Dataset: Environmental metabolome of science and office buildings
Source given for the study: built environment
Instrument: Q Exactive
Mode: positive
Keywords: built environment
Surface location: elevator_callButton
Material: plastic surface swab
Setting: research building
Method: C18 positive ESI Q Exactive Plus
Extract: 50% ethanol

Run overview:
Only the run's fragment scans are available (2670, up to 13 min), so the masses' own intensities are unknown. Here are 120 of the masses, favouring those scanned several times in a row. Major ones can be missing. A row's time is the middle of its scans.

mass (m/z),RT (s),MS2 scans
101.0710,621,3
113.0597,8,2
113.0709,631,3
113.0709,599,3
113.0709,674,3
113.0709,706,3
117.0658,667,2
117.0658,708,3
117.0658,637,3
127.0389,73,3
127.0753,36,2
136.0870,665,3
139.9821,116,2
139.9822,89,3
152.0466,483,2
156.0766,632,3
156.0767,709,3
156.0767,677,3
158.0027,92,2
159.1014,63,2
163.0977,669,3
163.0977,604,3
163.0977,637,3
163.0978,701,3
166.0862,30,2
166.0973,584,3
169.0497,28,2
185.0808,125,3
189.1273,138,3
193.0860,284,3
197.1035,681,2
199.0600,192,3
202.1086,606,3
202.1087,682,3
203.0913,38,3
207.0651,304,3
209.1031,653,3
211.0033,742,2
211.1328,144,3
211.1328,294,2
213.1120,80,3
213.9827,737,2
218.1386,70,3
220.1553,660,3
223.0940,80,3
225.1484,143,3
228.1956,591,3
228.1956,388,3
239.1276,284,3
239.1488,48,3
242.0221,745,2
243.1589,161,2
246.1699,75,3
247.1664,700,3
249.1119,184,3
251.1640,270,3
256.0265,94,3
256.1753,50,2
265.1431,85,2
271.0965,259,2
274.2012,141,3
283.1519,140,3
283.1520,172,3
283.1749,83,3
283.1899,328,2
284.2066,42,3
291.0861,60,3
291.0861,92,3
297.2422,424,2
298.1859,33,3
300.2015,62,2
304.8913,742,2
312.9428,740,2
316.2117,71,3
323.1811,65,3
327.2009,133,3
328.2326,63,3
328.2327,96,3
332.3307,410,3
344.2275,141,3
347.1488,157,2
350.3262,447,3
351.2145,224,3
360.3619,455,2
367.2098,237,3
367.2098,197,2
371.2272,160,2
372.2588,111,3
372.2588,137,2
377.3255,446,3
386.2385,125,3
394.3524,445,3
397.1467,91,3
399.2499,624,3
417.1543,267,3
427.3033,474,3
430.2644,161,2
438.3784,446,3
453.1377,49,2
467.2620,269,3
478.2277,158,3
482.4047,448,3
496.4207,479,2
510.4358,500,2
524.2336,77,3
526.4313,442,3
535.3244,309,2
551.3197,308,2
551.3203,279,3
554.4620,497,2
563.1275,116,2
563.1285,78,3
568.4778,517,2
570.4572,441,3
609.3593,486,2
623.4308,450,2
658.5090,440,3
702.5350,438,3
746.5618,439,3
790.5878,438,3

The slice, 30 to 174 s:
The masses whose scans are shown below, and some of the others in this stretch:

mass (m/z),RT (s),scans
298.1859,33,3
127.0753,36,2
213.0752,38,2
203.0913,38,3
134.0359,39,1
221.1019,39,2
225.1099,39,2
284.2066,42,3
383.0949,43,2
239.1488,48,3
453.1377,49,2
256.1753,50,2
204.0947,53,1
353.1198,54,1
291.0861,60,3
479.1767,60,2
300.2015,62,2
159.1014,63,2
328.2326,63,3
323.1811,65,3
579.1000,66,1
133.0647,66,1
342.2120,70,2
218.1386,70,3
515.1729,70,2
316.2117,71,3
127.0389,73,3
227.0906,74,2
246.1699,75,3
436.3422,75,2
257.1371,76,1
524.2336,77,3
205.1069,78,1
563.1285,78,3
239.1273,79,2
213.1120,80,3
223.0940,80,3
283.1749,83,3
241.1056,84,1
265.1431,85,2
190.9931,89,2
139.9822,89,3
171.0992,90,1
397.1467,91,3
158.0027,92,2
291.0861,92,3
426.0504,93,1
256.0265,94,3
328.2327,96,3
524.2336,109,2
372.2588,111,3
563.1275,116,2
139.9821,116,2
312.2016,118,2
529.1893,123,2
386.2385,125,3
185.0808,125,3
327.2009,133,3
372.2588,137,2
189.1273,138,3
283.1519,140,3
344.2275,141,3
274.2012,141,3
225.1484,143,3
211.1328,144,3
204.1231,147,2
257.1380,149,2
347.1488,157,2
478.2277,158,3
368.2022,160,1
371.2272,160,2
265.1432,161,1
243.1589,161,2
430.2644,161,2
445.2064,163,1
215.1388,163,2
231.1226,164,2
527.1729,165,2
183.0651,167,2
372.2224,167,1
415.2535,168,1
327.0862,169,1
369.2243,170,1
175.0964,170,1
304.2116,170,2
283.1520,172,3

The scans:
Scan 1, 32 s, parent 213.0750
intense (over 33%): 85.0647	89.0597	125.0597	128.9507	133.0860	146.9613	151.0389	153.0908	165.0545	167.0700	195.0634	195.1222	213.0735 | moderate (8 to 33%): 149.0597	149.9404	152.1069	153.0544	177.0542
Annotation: Mass differences fit H2O to 195.0634, CH2O2 to 167.0700, C2H4O2 to 153.0544, CH2O2 + H2O to 149.0597. Low-mass fragments fit 153.0544 C8H9O3+, 133.0860 C6H13O3+, 125.0597 C7H9O2+, 89.0597 C4H9O2+, 85.0647 C5H9O+. Commonly read as 133.0860 (polyethylene glycol unit), 89.0597 (polyethylene glycol unit), though other structures fit. Formula: undetermined. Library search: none.

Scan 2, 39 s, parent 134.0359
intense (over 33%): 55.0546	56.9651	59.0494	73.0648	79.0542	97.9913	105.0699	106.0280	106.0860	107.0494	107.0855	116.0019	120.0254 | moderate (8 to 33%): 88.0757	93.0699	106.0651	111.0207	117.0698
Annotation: Low-mass fragments fit 73.0648 C4H9O+, 59.0494 C3H7O+, 55.0546 C4H7+. Formula: undetermined. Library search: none.

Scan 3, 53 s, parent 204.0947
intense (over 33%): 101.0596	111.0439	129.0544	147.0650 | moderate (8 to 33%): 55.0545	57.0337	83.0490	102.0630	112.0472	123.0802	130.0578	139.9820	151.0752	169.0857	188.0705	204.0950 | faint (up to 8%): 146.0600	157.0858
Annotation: The ion is C9H15O5+. What was isolated is the M+1 isotope of that ion. Confidence 0.98.

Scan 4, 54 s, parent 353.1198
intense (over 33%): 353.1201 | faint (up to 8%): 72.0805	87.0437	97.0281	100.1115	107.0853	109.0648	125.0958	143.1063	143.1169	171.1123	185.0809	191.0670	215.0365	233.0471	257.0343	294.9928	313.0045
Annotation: Tentative composition C15H22NaO8+. Confidence 0.73.
Peak formulas, by exact mass:
- 87.0437 C4H7O2+
- 97.0281 C5H5O2+
- 107.0853 C8H11+
- 109.0648 C7H9O+
- 125.0958 C8H13O+
- 143.1063 C8H15O2+
- 185.0809 C9H13O4+
- 191.0670 C9H12NaO3+
- 353.1201 C15H22NaO8+ precursor

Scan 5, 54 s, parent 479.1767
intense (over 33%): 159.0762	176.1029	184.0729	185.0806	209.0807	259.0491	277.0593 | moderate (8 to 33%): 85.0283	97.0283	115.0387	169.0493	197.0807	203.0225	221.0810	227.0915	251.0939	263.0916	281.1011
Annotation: Low-mass fragments fit 169.0493 C8H9O4+, 159.0762 C6H11N2O3+, 115.0387 C5H7O3+, 97.0283 C5H5O2+, 85.0283 C4H5O2+. Formula: undetermined. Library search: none.

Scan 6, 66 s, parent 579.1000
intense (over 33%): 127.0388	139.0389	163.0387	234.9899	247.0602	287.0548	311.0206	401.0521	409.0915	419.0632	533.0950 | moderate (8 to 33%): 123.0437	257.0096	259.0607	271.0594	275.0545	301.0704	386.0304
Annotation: Mass differences fit CH2O2 to 533.0950. Low-mass fragments fit 139.0389 C7H7O3+, 127.0388 C6H7O3+, 123.0437 C7H7O2+. Candidate ion formulas, none certain: C27H23N4O7S2+ 0.21. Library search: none.

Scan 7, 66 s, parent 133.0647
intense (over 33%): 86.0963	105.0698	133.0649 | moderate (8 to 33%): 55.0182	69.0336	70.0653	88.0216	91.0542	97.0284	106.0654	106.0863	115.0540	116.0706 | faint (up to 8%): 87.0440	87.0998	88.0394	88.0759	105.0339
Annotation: Mass differences fit H2O to 115.0540, CO to 105.0698, C2H2O to 91.0542, C6H6 to 55.0182. Low-mass fragments fit 115.0540 C9H7+, 105.0698 C8H9+, 91.0542 C7H7+, 86.0963 C5H12N+, 70.0653 C4H8N+, 55.0182 C3H3O+. Commonly read as 91.0542 (benzyl or tropylium), 86.0963 (leucine or isoleucine immonium), though other structures fit. Formula: undetermined. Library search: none.

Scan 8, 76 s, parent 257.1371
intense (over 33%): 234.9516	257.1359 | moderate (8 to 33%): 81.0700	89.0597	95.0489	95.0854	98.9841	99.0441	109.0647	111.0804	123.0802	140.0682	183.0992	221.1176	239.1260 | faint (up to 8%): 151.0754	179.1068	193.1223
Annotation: Mass differences fit H2O to 239.1260, CH2O2 + H2O to 193.1223, C6H10O4 to 111.0804, C6H10O5 to 95.0854. Low-mass fragments fit 151.0754 C9H11O2+, 123.0802 C8H11O+, 111.0804 C7H11O+, 109.0647 C7H9O+, 99.0441 C5H7O2+, 95.0854 C7H11+, 95.0489 C6H7O+, 89.0597 C4H9O2+, 81.0700 C6H9+. Commonly read as 89.0597 (polyethylene glycol unit), though other structures fit. Formula: undetermined. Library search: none.

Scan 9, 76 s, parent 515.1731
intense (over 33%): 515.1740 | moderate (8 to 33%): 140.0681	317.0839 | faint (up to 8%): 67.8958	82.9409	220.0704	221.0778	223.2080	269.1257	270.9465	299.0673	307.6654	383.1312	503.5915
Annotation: The ion is C21H32NaO13+. A better scan would help confirm this. Confidence 0.94.
Peak formulas, by exact mass:
- 220.0704 C10H13NaO4+•
- 221.0778 C10H14NaO4+
- 317.0839 C11H18NaO9+
- 383.1312 C16H24NaO9+
- 515.1740 C21H32NaO13+ precursor
Candidates for C21H32O13 [M+Na]+, with the chance of each:
- COc1cc(C(O)CCO)ccc1OC1OC(CO)C(O)C(O)C1OC1OCC(O)(CO)C1O, p=11%
- COc1cc(COC2OC(COC3OCC(O)(CO)C3O)C(O)C(O)C2O)cc(OC)c1OC, p=5%
- other, p=84%

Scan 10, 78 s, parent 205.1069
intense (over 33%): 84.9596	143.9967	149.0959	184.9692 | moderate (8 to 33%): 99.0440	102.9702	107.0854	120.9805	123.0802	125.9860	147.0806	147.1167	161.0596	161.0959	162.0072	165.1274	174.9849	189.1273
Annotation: The ion is C9H17O5+. A better scan would help confirm this. Much of the strong signal is not assigned to this ion.

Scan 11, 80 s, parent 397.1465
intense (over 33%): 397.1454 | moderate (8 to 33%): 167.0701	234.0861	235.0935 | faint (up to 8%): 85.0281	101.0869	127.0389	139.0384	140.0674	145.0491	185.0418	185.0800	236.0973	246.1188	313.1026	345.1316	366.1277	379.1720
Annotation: [M+Na]+ of C17H26O9; a weak lead is Dihydrosyringin, COc1cc(CCCO)cc(OC)c1OC1OC(CO)C(O)C(O)C1O or something close to it. Confidence 0.51.
Peak formulas, by exact mass:
- 85.0281 C4H5O2+
- 127.0389 C6H7O3+
- 139.0384 C7H7O3+
- 145.0491 C6H9O4+
- 167.0701 C9H11O3+
- 185.0418 C6H10NaO5+
- 185.0800 C9H13O4+
- 234.0861 C11H15NaO4+•
- 235.0935 C11H16NaO4+
- 397.1454 C17H26NaO9+ precursor
Candidates for C17H26O9 [M+Na]+, with the chance of each:
- Dihydrosyringin, COc1cc(CCCO)cc(OC)c1OC1OC(CO)C(O)C(O)C1O, p=41%
- other, p=59%

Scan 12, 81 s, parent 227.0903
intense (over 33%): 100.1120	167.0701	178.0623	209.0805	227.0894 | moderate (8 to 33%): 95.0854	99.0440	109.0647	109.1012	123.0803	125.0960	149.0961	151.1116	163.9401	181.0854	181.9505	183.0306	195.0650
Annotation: Mass differences fit H2O to 209.0805, CH4O to 195.0650, CH2O2 to 181.0854, C2H4O2 to 167.0701. Low-mass fragments fit 151.1116 C10H15O+, 149.0961 C10H13O+, 125.0960 C8H13O+, 123.0803 C8H11O+, 109.1012 C8H13+, 109.0647 C7H9O+, 99.0440 C5H7O2+, 95.0854 C7H11+. Formula: undetermined. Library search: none.

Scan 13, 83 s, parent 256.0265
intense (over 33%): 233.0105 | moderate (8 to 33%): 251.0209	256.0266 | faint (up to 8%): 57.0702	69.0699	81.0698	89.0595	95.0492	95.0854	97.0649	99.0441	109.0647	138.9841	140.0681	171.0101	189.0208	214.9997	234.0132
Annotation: Likely iron adduct ion: FeC9H14NO4+. Confidence 0.76.

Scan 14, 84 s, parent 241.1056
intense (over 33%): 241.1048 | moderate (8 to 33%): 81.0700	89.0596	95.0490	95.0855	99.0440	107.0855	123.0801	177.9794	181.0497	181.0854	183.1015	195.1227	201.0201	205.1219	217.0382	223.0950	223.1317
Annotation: Mass differences fit H2O to 223.0950, C2H4O2 to 181.0854. Low-mass fragments fit 123.0801 C8H11O+, 107.0855 C8H11+, 99.0440 C5H7O2+, 95.0855 C7H11+, 95.0490 C6H7O+, 89.0596 C4H9O2+, 81.0700 C6H9+. Commonly read as 89.0596 (polyethylene glycol unit), though other structures fit. Formula: undetermined. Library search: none.

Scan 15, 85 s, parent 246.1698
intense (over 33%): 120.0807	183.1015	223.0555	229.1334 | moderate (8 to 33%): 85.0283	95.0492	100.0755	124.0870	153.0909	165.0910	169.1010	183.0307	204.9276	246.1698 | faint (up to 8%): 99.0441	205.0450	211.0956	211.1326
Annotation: Tentative composition C12H24NO4+. Much of the strong signal is not assigned to this ion.

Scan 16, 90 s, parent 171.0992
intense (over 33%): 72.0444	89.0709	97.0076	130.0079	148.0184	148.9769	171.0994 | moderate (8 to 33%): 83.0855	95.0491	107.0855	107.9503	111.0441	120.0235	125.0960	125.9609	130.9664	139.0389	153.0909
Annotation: Low-mass fragments fit 111.0441 C6H7O2+, 95.0491 C6H7O+. Formula: undetermined. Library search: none.

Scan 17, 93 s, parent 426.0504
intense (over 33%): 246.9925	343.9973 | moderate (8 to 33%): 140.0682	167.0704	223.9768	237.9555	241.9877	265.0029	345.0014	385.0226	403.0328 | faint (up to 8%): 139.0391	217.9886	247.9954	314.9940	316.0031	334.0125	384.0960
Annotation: Low-mass fragments fit 167.0704 C9H11O3+, 139.0391 C7H7O3+. Formula: undetermined. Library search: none.

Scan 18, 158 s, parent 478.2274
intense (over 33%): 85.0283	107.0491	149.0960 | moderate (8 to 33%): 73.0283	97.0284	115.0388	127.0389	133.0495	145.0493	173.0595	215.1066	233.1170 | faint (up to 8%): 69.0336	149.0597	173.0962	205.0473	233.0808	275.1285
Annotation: C21H36NO11+; most likely C21H32O11 as [M+NH4]+. No structure assigned. Confidence 0.98. Likely class: Fatty Acyls.
Peak formulas, by exact mass:
- 69.0336 C4H5O+
- 73.0283 C3H5O2+
- 85.0283 C4H5O2+
- 97.0284 C5H5O2+
- 107.0491 C7H7O+
- 115.0388 C5H7O3+
- 127.0389 C6H7O3+
- 133.0495 C5H9O4+
- 145.0493 C6H9O4+
- 149.0597 C9H9O2+
- 149.0960 C10H13O+
- 173.0595 C11H9O2+
- 173.0962 C12H13O+
- 215.1066 C14H15O2+
- 233.0808 C13H13O4+
- 233.1170 C14H17O3+
Candidates for C21H32O11 [M+NH4]+, with the chance of each:
- CC(CCc1ccc(O)cc1)OC1OC(COC2OC(CO)C(O)C2O)C(O)C(O)C1O, p=20%
- CC(CCc1ccc(O)cc1)OC1OC(COC2OCC(O)(CO)C2O)C(O)C(O)C1O, p=8%
- CC(CCc1ccc(O)cc1)OC1OC(COC2OCC(O)C(O)C2O)C(O)C(O)C1O, p=7%
- other, p=65%

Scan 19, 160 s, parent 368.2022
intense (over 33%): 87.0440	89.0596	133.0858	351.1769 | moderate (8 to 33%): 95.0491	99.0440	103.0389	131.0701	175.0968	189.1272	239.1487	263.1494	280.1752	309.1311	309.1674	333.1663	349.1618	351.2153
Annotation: Tentative composition C14H30N3O8+. Confidence 0.59.
Peak formulas, by exact mass:
- 87.0440 C4H7O2+
- 89.0596 C4H9O2+
- 95.0491 C6H7O+
- 99.0440 C5H7O2+
- 103.0389 C4H7O3+
- 131.0701 C6H11O3+
- 133.0858 C6H13O3+
- 175.0968 C8H15O4+
- 189.1272 C13H17O+
- 239.1487 C10H23O6+
- 263.1494 C12H23O6+
- 280.1752 C12H26NO6+
- 333.1663 C14H25N2O7+
- 351.1769 C14H27N2O8+

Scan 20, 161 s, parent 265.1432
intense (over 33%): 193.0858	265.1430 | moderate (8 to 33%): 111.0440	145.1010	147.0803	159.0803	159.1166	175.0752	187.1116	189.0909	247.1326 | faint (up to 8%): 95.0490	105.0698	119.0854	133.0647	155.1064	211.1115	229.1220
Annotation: The ion is C15H21O4+. Confidence 1.00.
Peak formulas, by exact mass:
- 95.0490 C6H7O+
- 105.0698 C8H9+
- 111.0440 C6H7O2+
- 119.0854 C9H11+
- 133.0647 C9H9O+
- 145.1010 C11H13+
- 147.0803 C10H11O+
- 155.1064 C9H15O2+
- 159.0803 C11H11O+
- 159.1166 C12H15+
- 175.0752 C11H11O2+
- 187.1116 C13H15O+
- 189.0909 C12H13O2+
- 193.0858 C11H13O3+
- 211.1115 C15H15O+
- 229.1220 C15H17O2+
- 247.1326 C15H19O3+
- 265.1430 C15H21O4+ precursor

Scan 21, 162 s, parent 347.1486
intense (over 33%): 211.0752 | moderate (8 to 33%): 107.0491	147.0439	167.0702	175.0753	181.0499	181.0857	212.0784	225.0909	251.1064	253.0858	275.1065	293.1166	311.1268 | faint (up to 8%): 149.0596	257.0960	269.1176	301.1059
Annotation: The ion is C19H23O6+. Confidence 0.97.
Peak formulas, by exact mass:
- 107.0491 C7H7O+
- 147.0439 C9H7O2+
- 149.0596 C9H9O2+
- 167.0702 C9H11O3+
- 175.0753 C11H11O2+
- 181.0499 C9H9O4+
- 181.0857 C10H13O3+
- 211.0752 C14H11O2+
- 225.0909 C15H13O2+
- 251.1064 C17H15O2+
- 253.0858 C16H13O3+
- 257.0960 C19H13O+
- 269.1176 C17H17O3+
- 275.1065 C19H15O2+
- 293.1166 C19H17O3+
- 301.1059 C17H17O5+
- 311.1268 C19H19O4+

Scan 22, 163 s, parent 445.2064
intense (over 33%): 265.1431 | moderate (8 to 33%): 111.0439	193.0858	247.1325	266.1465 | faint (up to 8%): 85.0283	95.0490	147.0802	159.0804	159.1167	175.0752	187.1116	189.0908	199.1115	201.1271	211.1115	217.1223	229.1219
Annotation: Level 2: C21H32O10 | [M+H]+ | CC(C=CC1(O)C2(C)COC1(C)CC(OC1OC(CO)C(O)C(O)C1O)C2)=CC(=O)O Regioisomers cannot be ruled out by MS2. (Prenol lipids).
Peak formulas, by exact mass:
- 85.0283 C4H5O2+
- 95.0490 C6H7O+
- 111.0439 C6H7O2+
- 147.0802 C10H11O+
- 159.0804 C11H11O+
- 159.1167 C12H15+
- 175.0752 C11H11O2+
- 187.1116 C13H15O+
- 189.0908 C12H13O2+
- 193.0858 C11H13O3+
- 199.1115 C14H15O+
- 201.1271 C14H17O+
- 211.1115 C15H15O+
- 217.1223 C14H17O2+
- 229.1219 C15H17O2+
- 247.1325 C15H19O3+
- 265.1431 C15H21O4+

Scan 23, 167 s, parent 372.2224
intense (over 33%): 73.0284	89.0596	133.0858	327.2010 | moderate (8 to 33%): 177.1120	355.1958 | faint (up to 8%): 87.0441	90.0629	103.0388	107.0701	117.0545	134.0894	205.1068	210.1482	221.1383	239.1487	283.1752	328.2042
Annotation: C15H34NO9+; most likely C15H30O9 as [M+NH4]+. No structure assigned. Confidence 0.98. Likely class: Carboxylic acids and derivatives.
Peak formulas, by exact mass:
- 73.0284 C3H5O2+
- 87.0441 C4H7O2+
- 89.0596 C4H9O2+
- 133.0858 C6H13O3+
- 177.1120 C8H17O4+
- 327.2010 C14H31O8+
- 355.1958 C15H31O9+
Candidates for C15H30O9 [M+NH4]+, with the chance of each:
- O=COCCOCCOCCOCCOCCOCCOCCO (in silico), p=22%
- O=C(O)CCOCCOCCOCCOCCOCCOCCO, p=5%
- other, p=73%

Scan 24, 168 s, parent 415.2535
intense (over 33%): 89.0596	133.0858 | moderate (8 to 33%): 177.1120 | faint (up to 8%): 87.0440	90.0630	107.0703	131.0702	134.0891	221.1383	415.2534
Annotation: Putatively Nonaethylene glycol (C18H38O10, [M+H]+): OCCOCCOCCOCCOCCOCCOCCOCCOCCO. Belongs to Organic oxygen compounds / Organooxygen compounds.
Peak formulas, by exact mass:
- 87.0440 C4H7O2+
- 89.0596 C4H9O2+ from *CCOCCO
- 107.0703 C4H11O3+ from *OCCOCCO
- 131.0702 C6H11O3+
- 133.0858 C6H13O3+ from *CCOCCOCCO
- 177.1120 C8H17O4+ from *CCOCCOCCOCCO
- 221.1383 C10H21O5+ from *CCOCCOCCOCCOCCO
- 415.2534 C18H39O10+ precursor

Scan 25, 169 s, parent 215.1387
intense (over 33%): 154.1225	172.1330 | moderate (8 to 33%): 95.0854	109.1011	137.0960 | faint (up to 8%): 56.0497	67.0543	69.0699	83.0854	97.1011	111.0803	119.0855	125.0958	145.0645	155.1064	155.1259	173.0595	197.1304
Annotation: C10H19N2O3+; most likely C10H18N2O3 as [M+H]+. No structure assigned. Confidence 0.94.
Peak formulas, by exact mass:
- 56.0497 C3H6N+
- 67.0543 C5H7+
- 69.0699 C5H9+
- 83.0854 C6H11+
- 95.0854 C7H11+
- 109.1011 C8H13+
- 137.0960 C9H13O+
- 154.1225 C9H16NO+
- 155.1064 C9H15O2+
- 172.1330 C9H18NO2+
Candidates for C10H18N2O3 [M+H]+, with the chance of each:
- Dethiobiotin, CC1NC(=O)NC1CCCCCC(=O)O, p=38%
- 2-[1-[(carbamoylamino)methyl]cyclohexyl]acetic acid, NC(=O)NCC1(CC(=O)O)CCCCC1, p=4%
- other, p=58%

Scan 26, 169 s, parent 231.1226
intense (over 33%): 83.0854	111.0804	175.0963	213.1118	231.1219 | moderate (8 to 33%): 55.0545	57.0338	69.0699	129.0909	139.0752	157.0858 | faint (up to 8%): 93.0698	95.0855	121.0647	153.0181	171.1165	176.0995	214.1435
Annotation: C11H19O5+; most likely C11H18O5 as [M+H]+. No structure assigned. Confidence 0.88.
Peak formulas, by exact mass:
- 55.0545 C4H7+
- 57.0338 C3H5O+
- 69.0699 C5H9+
- 83.0854 C6H11+
- 93.0698 C7H9+
- 95.0855 C7H11+
- 111.0804 C7H11O+
- 121.0647 C8H9O+
- 129.0909 C7H13O2+
- 139.0752 C8H11O2+
- 157.0858 C8H13O3+
- 175.0963 C8H15O4+
- 213.1118 C11H17O4+
- 231.1219 C11H19O5+ precursor
Candidates for C11H18O5 [M+H]+, with the chance of each:
- 8-(oxiran-2-ylmethoxy)-8-oxooctanoic acid, O=C(O)CCCCCCC(=O)OCC1CO1, p=28%
- other, p=72%

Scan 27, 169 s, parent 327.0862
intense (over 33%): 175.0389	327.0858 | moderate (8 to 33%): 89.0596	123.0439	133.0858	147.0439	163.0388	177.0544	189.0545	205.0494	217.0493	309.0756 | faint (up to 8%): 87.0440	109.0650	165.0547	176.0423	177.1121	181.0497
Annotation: The ion is C18H15O6+. Confidence 1.00. Likely class: Flavonoids.
Peak formulas, by exact mass:
- 87.0440 C4H7O2+
- 123.0439 C7H7O2+
- 147.0439 C9H7O2+
- 163.0388 C9H7O3+
- 175.0389 C10H7O3+
- 177.0544 C10H9O3+
- 189.0545 C11H9O3+
- 205.0494 C11H9O4+
- 217.0493 C12H9O4+
- 309.0756 C18H13O5+
- 327.0858 C18H15O6+ precursor

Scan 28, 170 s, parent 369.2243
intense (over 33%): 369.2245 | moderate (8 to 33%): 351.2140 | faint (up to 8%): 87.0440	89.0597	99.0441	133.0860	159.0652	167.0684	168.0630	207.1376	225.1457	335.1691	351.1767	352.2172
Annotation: C18H34NaO6+; most likely C18H34O6 as [M+Na]+. No structure assigned. Confidence 0.93.
Peak formulas, by exact mass:
- 87.0440 C4H7O2+
- 89.0597 C4H9O2+
- 99.0441 C5H7O2+
- 133.0860 C6H13O3+
- 159.0652 C7H11O4+
- 167.0684 C7H12NaO3+
- 225.1457 C11H22NaO3+
- 351.2140 C18H32NaO5+
- 369.2245 C18H34NaO6+ precursor

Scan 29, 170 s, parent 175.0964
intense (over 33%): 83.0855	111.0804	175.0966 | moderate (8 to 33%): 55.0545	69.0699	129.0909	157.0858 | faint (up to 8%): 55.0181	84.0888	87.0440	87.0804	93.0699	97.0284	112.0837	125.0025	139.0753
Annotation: The ion is C8H15O4+. Confidence 1.00. Likely class: Fatty Acyls.
Peak formulas, by exact mass:
- 55.0545 C4H7+
- 69.0699 C5H9+
- 83.0855 C6H11+
- 111.0804 C7H11O+
- 129.0909 C7H13O2+
- 139.0753 C8H11O2+
- 157.0858 C8H13O3+
- 175.0966 C8H15O4+ precursor

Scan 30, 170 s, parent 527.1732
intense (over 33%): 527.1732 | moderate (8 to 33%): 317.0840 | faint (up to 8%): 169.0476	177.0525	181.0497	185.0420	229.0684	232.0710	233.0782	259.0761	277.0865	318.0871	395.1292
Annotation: C22H32NaO13+; most likely C22H32O13 as [M+Na]+. No structure assigned. Confidence 0.97. Likely class: Organooxygen compounds.
Peak formulas, by exact mass:
- 181.0497 C9H9O4+
- 229.0684 C8H14NaO6+
- 233.0782 C11H14NaO4+
- 277.0865 C18H13O3+
- 317.0840 C11H18NaO9+
- 527.1732 C22H32NaO13+ precursor
Candidates for C22H32O13 [M+Na]+, with the chance of each:
- CCC(=O)c1cc(OC)c(OC2OC(COC3OCC(O)(CO)C3O)C(O)C(O)C2O)c(OC)c1 (in silico), p=15%
- COc1cc(C=CCO)cc(OC)c1OC1OC(COC2OCC(O)(CO)C2O)C(O)C(O)C1O, p=4%
- CCC(=O)c1cc(OC)c(OC2OC(COC3(O)COCC3(O)CO)C(O)C(O)C2O)c(OC)c1 (in silico), p=3%
- other, p=78%

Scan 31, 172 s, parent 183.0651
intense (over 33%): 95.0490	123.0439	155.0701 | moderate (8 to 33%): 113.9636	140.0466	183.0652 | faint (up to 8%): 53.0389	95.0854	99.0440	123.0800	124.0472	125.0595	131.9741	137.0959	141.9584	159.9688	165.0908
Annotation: C9H11O4+; most likely C9H10O4 as [M+H]+. No structure assigned. Confidence 0.96.
Peak formulas, by exact mass:
- 95.0490 C6H7O+
- 123.0439 C7H7O2+
- 125.0595 C7H9O2+
- 140.0466 C7H8O3+•
- 155.0701 C8H11O3+
- 183.0652 C9H11O4+ precursor
Candidates for C9H10O4 [M+H]+, with the chance of each:
- Syringaldehyde, COc1cc(C=O)cc(OC)c1O, p=29%
- 5-hydroxy-2,4-dimethoxybenzaldehyde, COc1cc(OC)c(C=O)cc1O, p=3%
- 4-hydroxy-2,5-dimethoxybenzaldehyde, COc1cc(C=O)c(OC)cc1O, p=3%
- other, p=65%

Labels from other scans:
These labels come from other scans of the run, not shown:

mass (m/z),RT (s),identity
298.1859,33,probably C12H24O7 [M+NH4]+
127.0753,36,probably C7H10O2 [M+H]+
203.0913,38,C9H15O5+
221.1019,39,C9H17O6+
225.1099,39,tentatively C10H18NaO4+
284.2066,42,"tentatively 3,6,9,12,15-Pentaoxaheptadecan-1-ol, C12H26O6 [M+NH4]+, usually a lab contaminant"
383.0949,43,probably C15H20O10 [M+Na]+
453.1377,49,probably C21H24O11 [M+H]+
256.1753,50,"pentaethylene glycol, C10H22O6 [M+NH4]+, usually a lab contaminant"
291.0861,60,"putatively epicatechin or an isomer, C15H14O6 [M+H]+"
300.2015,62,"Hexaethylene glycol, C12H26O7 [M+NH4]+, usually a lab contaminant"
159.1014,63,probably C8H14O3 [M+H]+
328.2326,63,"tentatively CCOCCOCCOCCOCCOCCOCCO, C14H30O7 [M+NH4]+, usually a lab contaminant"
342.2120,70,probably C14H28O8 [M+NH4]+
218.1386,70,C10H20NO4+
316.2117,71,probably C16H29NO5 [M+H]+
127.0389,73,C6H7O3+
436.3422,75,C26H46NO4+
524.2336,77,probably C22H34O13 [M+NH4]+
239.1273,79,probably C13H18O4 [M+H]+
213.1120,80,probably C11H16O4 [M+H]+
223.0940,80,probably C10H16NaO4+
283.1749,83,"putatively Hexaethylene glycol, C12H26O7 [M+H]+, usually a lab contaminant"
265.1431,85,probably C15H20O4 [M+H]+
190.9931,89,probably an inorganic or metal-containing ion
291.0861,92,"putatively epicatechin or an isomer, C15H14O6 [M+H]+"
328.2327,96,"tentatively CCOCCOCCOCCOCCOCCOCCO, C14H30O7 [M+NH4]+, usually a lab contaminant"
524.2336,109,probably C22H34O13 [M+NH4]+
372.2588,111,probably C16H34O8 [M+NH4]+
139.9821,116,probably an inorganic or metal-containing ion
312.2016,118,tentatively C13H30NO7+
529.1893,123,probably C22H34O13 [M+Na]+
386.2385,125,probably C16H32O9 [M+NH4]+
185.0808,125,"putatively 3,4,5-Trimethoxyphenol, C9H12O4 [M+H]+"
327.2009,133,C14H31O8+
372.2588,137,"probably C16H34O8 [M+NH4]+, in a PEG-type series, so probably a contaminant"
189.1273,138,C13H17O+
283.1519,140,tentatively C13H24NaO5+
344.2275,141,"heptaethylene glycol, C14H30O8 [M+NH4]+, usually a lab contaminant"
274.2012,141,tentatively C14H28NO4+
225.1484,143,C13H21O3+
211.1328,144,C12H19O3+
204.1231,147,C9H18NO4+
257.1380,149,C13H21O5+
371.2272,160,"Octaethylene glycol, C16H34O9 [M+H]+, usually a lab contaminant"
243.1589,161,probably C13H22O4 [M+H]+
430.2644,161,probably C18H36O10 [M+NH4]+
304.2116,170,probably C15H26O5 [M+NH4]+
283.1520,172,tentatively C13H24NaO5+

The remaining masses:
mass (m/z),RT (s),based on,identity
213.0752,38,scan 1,no label
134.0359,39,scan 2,no label
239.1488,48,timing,"probably [M+H]+ of the molecule that gives 256.1753 (pentaethylene glycol), usually a lab contaminant"
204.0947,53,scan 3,perhaps an isotope peak of C9H15O5+
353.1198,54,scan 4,tentatively C15H22NaO8+
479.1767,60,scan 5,no label
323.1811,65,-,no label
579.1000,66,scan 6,no label
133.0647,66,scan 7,no label
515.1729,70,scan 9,probably C21H32NaO13+
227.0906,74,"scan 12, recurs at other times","no label (perhaps background, or a peak's tail)"
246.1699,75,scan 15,tentatively C12H24NO4+ (the spectrum may be mixed)
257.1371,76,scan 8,no label
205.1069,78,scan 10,probably C9H17O5+ (the spectrum may be mixed)
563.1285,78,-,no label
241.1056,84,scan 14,no label
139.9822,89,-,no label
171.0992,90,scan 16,no label
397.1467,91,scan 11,"tentatively Dihydrosyringin or an isomer, C17H26O9 [M+Na]+"
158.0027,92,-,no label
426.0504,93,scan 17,no label
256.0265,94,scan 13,probably an iron adduct ion
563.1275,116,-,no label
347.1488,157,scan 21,C19H23O6+
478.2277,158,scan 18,probably C21H32O11 [M+NH4]+
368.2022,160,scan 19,tentatively C14H30N3O8+
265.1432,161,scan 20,C15H21O4+
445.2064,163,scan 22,"putatively CC(C=CC1(O)C2(C)COC1(C)CC(OC1OC(CO)C(O)C(O)C1O)C2)=CC(=O)O or an isomer, C21H32O10 [M+H]+"
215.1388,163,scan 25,probably C10H18N2O3 [M+H]+
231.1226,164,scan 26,probably C11H18O5 [M+H]+
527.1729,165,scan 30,probably C22H32O13 [M+Na]+
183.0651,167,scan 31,probably C9H10O4 [M+H]+
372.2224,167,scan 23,"probably C15H30O9 [M+NH4]+, in a PEG-type series, so probably a contaminant"
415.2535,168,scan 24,"putatively Nonaethylene glycol, C18H38O10 [M+H]+, usually a lab contaminant"
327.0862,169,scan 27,C18H15O6+
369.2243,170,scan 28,probably C18H34O6 [M+Na]+
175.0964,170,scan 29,C8H15O4+

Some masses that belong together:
- At 50 s, 2 masses probably come from one molecule, pentaethylene glycol (C10H22O6), usually a lab contaminant: 256.1753 [M+NH4]+ and 239.1488 [M+H]+.